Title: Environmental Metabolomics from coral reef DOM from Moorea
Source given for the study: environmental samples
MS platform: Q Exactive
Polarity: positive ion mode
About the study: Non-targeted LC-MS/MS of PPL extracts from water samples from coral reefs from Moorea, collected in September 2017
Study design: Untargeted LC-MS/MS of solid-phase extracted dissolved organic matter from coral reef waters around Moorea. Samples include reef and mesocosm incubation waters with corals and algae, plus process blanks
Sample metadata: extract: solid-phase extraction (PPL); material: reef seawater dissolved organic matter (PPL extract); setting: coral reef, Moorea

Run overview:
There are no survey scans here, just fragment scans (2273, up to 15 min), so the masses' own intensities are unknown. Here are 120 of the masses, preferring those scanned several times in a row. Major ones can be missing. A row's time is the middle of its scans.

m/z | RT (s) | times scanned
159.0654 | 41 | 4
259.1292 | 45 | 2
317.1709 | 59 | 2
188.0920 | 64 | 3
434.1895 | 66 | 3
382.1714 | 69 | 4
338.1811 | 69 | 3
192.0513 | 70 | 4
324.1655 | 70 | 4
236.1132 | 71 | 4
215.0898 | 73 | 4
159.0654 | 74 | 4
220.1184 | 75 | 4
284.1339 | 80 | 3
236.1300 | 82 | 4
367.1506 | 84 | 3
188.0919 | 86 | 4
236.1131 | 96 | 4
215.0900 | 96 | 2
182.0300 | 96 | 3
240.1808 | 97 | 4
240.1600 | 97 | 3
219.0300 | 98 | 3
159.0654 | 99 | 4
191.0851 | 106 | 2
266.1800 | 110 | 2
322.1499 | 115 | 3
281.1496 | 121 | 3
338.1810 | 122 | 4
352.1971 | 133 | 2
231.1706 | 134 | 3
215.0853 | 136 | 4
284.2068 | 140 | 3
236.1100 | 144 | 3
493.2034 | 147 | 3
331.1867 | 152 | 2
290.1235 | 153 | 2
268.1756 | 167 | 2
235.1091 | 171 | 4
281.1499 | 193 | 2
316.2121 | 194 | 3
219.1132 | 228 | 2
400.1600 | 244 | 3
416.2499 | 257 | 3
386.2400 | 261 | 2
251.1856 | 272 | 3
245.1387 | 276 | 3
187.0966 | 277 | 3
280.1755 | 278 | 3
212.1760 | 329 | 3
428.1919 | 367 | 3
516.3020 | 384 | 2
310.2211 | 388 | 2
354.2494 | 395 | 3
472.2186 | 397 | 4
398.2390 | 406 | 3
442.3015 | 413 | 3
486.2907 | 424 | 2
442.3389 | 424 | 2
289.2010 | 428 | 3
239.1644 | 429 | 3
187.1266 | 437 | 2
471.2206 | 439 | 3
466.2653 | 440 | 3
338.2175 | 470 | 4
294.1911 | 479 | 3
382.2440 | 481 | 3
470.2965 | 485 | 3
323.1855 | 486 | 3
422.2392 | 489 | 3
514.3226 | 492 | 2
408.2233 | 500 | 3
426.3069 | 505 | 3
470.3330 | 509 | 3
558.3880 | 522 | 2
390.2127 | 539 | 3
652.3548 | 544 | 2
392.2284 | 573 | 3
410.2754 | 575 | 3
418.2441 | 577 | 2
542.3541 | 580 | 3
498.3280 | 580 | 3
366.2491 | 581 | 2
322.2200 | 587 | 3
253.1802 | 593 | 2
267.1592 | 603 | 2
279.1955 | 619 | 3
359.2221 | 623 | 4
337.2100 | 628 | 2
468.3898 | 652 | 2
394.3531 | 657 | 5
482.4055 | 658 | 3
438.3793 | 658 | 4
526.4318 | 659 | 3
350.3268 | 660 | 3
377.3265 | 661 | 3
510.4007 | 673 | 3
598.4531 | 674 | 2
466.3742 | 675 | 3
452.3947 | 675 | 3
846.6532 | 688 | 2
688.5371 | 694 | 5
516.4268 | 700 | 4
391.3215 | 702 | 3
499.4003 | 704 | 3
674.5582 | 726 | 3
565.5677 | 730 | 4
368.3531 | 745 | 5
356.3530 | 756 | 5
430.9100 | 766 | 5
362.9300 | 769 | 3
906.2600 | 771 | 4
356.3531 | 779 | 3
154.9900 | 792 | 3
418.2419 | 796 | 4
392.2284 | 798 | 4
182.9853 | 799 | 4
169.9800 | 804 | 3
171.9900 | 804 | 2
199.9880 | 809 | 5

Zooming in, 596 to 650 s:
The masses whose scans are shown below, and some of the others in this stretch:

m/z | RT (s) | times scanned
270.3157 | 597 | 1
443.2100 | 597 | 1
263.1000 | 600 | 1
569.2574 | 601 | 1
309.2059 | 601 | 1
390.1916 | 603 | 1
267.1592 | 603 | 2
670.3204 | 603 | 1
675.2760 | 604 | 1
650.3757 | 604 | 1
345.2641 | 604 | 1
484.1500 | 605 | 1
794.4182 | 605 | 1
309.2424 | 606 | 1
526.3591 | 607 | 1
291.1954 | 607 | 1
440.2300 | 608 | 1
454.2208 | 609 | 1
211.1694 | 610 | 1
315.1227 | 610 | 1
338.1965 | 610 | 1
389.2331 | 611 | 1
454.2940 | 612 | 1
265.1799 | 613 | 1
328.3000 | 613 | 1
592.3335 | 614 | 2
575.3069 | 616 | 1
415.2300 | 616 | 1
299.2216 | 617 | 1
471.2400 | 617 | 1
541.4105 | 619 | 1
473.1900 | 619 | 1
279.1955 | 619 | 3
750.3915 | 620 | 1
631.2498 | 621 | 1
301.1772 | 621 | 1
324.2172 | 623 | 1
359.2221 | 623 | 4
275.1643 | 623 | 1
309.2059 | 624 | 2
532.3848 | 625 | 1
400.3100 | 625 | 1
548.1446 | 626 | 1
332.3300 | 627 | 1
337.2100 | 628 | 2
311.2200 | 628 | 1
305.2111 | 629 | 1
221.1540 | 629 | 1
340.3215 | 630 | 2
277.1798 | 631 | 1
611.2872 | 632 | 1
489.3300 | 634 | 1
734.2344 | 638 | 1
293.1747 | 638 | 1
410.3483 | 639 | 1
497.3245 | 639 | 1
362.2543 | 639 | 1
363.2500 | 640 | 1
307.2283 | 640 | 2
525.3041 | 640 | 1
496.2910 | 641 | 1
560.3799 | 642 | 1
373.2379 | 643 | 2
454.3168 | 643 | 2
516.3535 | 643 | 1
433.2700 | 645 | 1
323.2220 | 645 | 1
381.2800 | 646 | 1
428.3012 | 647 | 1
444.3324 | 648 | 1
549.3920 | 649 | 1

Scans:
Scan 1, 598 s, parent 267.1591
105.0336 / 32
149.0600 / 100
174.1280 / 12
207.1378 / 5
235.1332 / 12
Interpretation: Losses from the precursor: CH4O to 235.1332. Tentatively 2-(2-butoxyethoxy)ethyl benzoate, CCCCOCCOCCOC(=O)c1ccccc1 (C15H22O4, [M+H]+).
Structure candidates for C15H22O4 [M+H]+, most likely first:
  2-(2-butoxyethoxy)ethyl benzoate, CCCCOCCOCCOC(=O)c1ccccc1: 66%
  something else: 34%

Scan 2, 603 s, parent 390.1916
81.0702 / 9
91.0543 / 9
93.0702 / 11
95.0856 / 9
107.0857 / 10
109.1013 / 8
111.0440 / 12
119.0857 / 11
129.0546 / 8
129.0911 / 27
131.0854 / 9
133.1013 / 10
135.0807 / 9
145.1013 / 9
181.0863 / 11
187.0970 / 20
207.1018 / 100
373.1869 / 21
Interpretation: Ion C21H28NO6+, likely [M+NH4]+ of C21H24O6; structure open.

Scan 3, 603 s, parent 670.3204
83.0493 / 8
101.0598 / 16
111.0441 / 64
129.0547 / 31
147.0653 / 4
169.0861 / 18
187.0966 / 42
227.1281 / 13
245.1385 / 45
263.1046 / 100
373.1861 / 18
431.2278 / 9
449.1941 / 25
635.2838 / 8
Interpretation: Fragments with one fitting formula: 169.0861 C9H13O3+, 129.0547 C6H9O3+, 111.0441 C6H7O2+, 101.0598 C5H9O2+, 83.0493 C5H7O+. Candidate ion formulas, none certain: C29H53NO14P+, score 0.46; C34H49NNaO11+, score 0.11. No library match.

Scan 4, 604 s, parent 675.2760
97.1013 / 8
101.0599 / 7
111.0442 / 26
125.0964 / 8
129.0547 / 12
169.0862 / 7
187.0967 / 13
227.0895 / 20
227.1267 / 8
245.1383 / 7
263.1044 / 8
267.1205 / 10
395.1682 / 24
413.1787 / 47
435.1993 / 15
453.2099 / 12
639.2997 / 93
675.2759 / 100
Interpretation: Losses from the precursor: HCl to 639.2997. Fragments with one fitting formula: 129.0547 C6H9O3+, 125.0964 C8H13O+, 111.0442 C6H7O2+, 101.0599 C5H9O2+, 97.1013 C7H13+. No confident formula. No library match.

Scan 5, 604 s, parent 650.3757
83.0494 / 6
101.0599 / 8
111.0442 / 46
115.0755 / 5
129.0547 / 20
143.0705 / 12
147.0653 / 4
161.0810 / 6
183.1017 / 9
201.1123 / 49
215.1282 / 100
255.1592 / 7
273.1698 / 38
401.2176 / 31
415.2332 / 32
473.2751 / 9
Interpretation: Ion C31H56NO13+, likely [M+NH4]+ of C31H52O13; structure open.

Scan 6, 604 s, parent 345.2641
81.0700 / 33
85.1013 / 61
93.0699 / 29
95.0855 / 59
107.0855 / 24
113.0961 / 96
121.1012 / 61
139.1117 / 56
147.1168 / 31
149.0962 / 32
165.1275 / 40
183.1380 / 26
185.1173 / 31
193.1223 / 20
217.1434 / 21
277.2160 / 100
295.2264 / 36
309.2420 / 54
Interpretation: Losses from the precursor: 2 H2O to 309.2420. A weak lead: FA 18:1;O3 methyl ester, C19H36O5, [M+H]+.

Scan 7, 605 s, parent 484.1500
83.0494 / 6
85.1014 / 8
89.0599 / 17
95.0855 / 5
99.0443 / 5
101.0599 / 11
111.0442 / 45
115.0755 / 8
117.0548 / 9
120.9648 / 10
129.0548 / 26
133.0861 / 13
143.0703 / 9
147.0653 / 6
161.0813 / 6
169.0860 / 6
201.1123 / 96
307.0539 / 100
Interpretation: Fragments with one fitting formula: 133.0861 C6H13O3+, 129.0548 C6H9O3+, 111.0442 C6H7O2+, 101.0599 C5H9O2+, 89.0599 C4H9O2+. No confident formula. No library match.

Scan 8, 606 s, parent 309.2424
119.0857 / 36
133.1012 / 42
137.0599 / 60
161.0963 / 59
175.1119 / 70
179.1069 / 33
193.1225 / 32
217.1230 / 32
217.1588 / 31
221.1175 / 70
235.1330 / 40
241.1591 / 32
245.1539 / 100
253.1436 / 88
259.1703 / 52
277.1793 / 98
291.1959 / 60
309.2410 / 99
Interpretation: Ion formula C19H33O3+; adduct and structure open. This scan alone may not settle the call.

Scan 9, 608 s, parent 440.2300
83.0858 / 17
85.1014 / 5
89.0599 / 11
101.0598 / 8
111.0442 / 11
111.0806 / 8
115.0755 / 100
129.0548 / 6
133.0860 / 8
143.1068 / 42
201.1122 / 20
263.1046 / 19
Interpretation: Fragments with one fitting formula: 143.1068 C8H15O2+, 115.0755 C6H11O2+, 111.0442 C6H7O2+, 89.0599 C4H9O2+, 83.0858 C6H11+. No confident formula. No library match.

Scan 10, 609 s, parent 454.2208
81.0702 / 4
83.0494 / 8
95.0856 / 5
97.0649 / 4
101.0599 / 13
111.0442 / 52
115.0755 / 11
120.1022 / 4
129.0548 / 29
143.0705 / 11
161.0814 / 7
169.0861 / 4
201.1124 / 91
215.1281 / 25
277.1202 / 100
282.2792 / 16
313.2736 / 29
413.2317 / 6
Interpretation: Best ion formula, uncertain: C24H33NNaO6+. This spectrum alone may not be enough to confirm it.

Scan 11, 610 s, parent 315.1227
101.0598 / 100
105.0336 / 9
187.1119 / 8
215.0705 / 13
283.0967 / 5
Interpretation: Ion C18H19O5+, likely [M+H]+ of C18H18O5; structure open.
Structure candidates for C18H18O5 [M+H]+, most likely first:
  methyl 4-(4-benzoyl-3-hydroxyphenoxy)butanoate, COC(=O)CCCOc1ccc(C(=O)c2ccccc2)c(O)c1: 41%
  something else: 59%

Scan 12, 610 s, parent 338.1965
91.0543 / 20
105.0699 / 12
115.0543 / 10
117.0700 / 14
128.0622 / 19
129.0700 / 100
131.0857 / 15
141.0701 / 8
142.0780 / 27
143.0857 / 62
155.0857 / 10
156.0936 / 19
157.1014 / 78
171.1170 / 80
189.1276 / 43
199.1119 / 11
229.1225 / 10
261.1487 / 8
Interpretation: Ion C18H28NO5+, likely [M+NH4]+ of C18H24O5; structure open.

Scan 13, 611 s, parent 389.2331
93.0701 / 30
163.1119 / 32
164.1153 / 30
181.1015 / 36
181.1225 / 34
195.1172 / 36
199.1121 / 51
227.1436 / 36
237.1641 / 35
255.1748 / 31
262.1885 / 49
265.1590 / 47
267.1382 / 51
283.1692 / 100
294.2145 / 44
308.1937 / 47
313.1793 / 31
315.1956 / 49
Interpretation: Best ion formula, uncertain: C23H33O5+. This scan alone may not settle the call.

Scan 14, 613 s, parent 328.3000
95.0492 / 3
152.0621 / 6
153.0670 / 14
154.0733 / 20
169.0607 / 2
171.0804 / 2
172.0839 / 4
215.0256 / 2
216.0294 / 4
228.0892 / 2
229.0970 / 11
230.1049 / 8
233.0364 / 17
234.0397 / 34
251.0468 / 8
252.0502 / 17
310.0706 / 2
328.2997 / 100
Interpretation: Fragments with one fitting formula: 95.0492 C6H7O+. No confident formula. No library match.

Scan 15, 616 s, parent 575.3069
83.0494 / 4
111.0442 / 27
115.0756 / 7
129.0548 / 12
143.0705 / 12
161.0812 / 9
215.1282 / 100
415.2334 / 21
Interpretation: Ion C28H47O12+, likely [M+H]+ of C28H46O12; structure open.

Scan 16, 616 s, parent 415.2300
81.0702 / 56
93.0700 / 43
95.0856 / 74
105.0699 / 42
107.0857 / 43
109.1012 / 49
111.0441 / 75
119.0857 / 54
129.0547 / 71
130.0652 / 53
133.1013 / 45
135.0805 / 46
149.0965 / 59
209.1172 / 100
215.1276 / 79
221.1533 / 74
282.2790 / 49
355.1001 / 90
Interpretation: Fragments with one fitting formula: 149.0965 C10H13O+, 129.0547 C6H9O3+, 111.0441 C6H7O2+, 95.0856 C7H11+, 81.0702 C6H9+. No confident formula. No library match.

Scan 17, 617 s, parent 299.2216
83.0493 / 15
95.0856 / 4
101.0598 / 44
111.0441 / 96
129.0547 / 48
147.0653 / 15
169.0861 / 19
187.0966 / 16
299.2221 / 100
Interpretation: Ion C17H31O4+, likely [M+H]+ of C17H30O4; structure open.
Structure candidates for C17H30O4 [M+H]+, most likely first:
  C=CCOC(=O)CCCCC(=O)OCCCCCCCC (in silico): 11%
  something else: 89%

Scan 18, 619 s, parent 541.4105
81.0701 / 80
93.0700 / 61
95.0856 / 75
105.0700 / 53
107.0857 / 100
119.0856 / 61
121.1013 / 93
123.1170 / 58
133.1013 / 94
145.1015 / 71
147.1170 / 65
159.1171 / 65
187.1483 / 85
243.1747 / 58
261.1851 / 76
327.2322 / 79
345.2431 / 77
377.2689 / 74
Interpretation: Fragments with one fitting formula: 133.1013 C10H13+, 121.1013 C9H13+, 107.0857 C8H11+, 95.0856 C7H11+, 81.0701 C6H9+. Candidate ion formulas, none certain: C31H57O7+, score 0.70. The first would be C31H56O7 as [M+H]+. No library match.

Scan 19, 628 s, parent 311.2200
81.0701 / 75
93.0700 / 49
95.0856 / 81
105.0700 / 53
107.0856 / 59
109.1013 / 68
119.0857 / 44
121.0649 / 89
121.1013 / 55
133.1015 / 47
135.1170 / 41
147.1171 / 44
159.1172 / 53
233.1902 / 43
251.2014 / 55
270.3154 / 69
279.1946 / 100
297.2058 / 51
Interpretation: Losses from the precursor: CH4O to 279.1946. Fragments with one fitting formula: 121.0649 C8H9O+, 109.1013 C8H13+, 107.0856 C8H11+, 95.0856 C7H11+, 81.0701 C6H9+. No confident formula. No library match.

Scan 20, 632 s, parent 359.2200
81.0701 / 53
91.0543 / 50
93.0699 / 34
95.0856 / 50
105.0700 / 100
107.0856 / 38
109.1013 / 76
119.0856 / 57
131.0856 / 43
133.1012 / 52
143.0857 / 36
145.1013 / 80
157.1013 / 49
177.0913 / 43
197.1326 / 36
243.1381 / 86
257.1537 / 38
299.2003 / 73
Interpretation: Fragments with one fitting formula: 145.1013 C11H13+, 119.0856 C9H11+, 109.1013 C8H13+, 105.0700 C8H9+, 81.0701 C6H9+. No confident formula. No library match.

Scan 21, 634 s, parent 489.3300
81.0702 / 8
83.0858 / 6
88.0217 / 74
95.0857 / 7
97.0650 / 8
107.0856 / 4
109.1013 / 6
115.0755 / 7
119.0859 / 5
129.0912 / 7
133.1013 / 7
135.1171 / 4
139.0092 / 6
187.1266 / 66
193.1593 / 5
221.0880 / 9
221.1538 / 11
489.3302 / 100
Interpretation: Fragments with one fitting formula: 133.1013 C10H13+, 115.0755 C6H11O2+, 97.0650 C6H9O+, 95.0857 C7H11+, 81.0702 C6H9+. No confident formula. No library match.

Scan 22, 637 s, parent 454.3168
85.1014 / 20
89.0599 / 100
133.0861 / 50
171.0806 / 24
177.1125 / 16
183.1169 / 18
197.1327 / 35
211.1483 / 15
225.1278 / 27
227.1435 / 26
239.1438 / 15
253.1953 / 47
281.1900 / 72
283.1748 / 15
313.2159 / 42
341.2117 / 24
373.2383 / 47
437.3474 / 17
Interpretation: Best ion formula, uncertain: C25H44NO6+.

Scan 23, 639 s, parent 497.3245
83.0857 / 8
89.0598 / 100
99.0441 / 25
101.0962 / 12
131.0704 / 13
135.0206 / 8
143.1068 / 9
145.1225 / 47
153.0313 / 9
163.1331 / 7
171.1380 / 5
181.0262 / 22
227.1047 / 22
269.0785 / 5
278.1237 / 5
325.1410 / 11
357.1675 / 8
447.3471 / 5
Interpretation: Best ion formula, uncertain: C24H50O8P+.

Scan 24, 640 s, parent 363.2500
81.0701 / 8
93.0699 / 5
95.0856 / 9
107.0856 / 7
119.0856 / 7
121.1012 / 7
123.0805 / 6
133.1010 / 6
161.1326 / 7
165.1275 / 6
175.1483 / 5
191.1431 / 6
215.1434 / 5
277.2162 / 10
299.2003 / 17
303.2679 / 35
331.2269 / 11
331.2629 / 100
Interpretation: Fragments with one fitting formula: 121.1012 C9H13+, 119.0856 C9H11+, 107.0856 C8H11+, 95.0856 C7H11+, 81.0701 C6H9+. No confident formula. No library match.

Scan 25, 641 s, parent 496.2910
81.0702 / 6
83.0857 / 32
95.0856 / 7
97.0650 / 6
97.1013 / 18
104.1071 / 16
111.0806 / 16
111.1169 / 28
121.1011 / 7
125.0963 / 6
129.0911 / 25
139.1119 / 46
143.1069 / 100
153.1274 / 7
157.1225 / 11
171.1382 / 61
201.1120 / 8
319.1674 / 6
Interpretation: Fragments with one fitting formula: 171.1382 C10H19O2+, 143.1069 C8H15O2+, 139.1119 C9H15O+, 111.1169 C8H15+, 83.0857 C6H11+. Candidate ion formulas, none certain: C26H42NO8+, score 0.85. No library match.

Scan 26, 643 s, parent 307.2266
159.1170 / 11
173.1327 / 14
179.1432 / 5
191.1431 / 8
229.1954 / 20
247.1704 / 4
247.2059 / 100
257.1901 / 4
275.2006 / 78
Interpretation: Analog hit: Canangalia H | COC(=O)C=C(C)CCC1C(C)(O)CCC(O)C1(C)C | [M+H-2H2O]+ | delta +58.0419 | +C3H6O. That gives C19H31O3+. Treat the relationship as a lead only.

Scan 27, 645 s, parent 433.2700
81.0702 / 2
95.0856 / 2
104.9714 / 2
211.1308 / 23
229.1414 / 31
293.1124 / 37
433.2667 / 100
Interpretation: Fragments with one fitting formula: 81.0702 C6H9+. Candidate ion formulas, none certain: C20H43NaO6P+, score 0.09. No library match.

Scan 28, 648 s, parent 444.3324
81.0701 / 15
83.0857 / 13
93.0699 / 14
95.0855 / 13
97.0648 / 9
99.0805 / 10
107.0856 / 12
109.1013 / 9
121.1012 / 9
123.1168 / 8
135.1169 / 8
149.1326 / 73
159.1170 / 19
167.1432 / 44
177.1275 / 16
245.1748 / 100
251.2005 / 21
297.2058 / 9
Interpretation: Ion formula C24H46NO6+; adduct and structure open.

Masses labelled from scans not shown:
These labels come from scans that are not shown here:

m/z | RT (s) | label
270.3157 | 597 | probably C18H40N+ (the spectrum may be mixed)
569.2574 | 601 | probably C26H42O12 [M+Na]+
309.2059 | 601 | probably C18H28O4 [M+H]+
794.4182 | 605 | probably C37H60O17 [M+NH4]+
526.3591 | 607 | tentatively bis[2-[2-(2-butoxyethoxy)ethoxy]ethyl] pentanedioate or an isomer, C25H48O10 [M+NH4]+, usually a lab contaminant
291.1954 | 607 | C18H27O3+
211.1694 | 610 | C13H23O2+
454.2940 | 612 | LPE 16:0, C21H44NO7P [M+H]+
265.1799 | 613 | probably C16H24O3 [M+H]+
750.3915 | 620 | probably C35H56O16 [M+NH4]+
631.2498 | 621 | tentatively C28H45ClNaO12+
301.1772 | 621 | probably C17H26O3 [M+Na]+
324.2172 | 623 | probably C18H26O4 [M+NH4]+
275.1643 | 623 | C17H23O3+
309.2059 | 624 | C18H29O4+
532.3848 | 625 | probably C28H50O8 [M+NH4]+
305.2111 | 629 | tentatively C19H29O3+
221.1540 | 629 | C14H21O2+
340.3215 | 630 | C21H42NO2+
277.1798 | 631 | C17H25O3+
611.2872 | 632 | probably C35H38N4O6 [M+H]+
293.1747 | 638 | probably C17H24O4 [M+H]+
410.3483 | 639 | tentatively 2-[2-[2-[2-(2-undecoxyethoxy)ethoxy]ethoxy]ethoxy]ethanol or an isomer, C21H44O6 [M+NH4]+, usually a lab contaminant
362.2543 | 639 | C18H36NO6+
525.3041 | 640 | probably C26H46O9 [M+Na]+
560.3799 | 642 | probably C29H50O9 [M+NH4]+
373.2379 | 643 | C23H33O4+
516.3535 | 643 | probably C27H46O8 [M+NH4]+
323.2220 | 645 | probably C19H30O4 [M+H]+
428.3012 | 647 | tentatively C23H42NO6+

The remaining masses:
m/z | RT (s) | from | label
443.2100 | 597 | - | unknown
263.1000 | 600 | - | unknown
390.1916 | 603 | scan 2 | probably C21H24O6 [M+NH4]+
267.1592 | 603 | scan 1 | tentatively 2-(2-butoxyethoxy)ethyl benzoate, C15H22O4 [M+H]+, usually a lab contaminant
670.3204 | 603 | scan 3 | unknown
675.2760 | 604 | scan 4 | unknown
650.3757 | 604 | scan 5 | probably C31H52O13 [M+NH4]+
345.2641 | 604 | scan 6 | tentatively FA 18:1;O3 methyl ester, C19H36O5 [M+H]+
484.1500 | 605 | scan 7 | unknown
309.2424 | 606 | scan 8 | probably C19H33O3+
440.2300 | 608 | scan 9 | unknown
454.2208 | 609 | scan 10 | tentatively C24H33NNaO6+
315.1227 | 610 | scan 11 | probably C18H18O5 [M+H]+
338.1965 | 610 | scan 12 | probably C18H24O5 [M+NH4]+
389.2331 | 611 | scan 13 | tentatively C23H33O5+
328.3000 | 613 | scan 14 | unknown
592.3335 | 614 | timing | probably [M+NH4]+ of the molecule that gives 575.3069 (C28H46O12)
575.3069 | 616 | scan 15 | probably C28H46O12 [M+H]+
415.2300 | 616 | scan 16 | unknown
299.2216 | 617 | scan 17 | probably C17H30O4 [M+H]+
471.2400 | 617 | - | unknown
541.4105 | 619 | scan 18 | unknown
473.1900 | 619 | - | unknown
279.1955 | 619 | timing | probably [M+H]+ of the molecule that gives 301.1772 (C17H26O3)
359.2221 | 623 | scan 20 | unknown
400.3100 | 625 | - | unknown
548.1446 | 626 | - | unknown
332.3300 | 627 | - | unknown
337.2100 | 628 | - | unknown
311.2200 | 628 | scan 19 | unknown
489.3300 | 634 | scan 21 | unknown
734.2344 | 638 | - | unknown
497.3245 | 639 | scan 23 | tentatively C24H50O8P+
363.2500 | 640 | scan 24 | unknown
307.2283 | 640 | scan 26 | C19H31O3+
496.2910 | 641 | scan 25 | unknown
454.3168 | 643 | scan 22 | tentatively C25H44NO6+
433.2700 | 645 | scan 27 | unknown
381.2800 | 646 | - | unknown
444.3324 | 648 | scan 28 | C24H46NO6+
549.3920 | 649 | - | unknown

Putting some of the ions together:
- At 616 s, 2 masses probably come from one molecule, C28H46O12: 575.3069 [M+H]+ and 592.3335 [M+NH4]+.
- At 621 s, 2 masses probably come from one molecule, C17H26O3: 301.1772 [M+Na]+ and 279.1955 [M+H]+.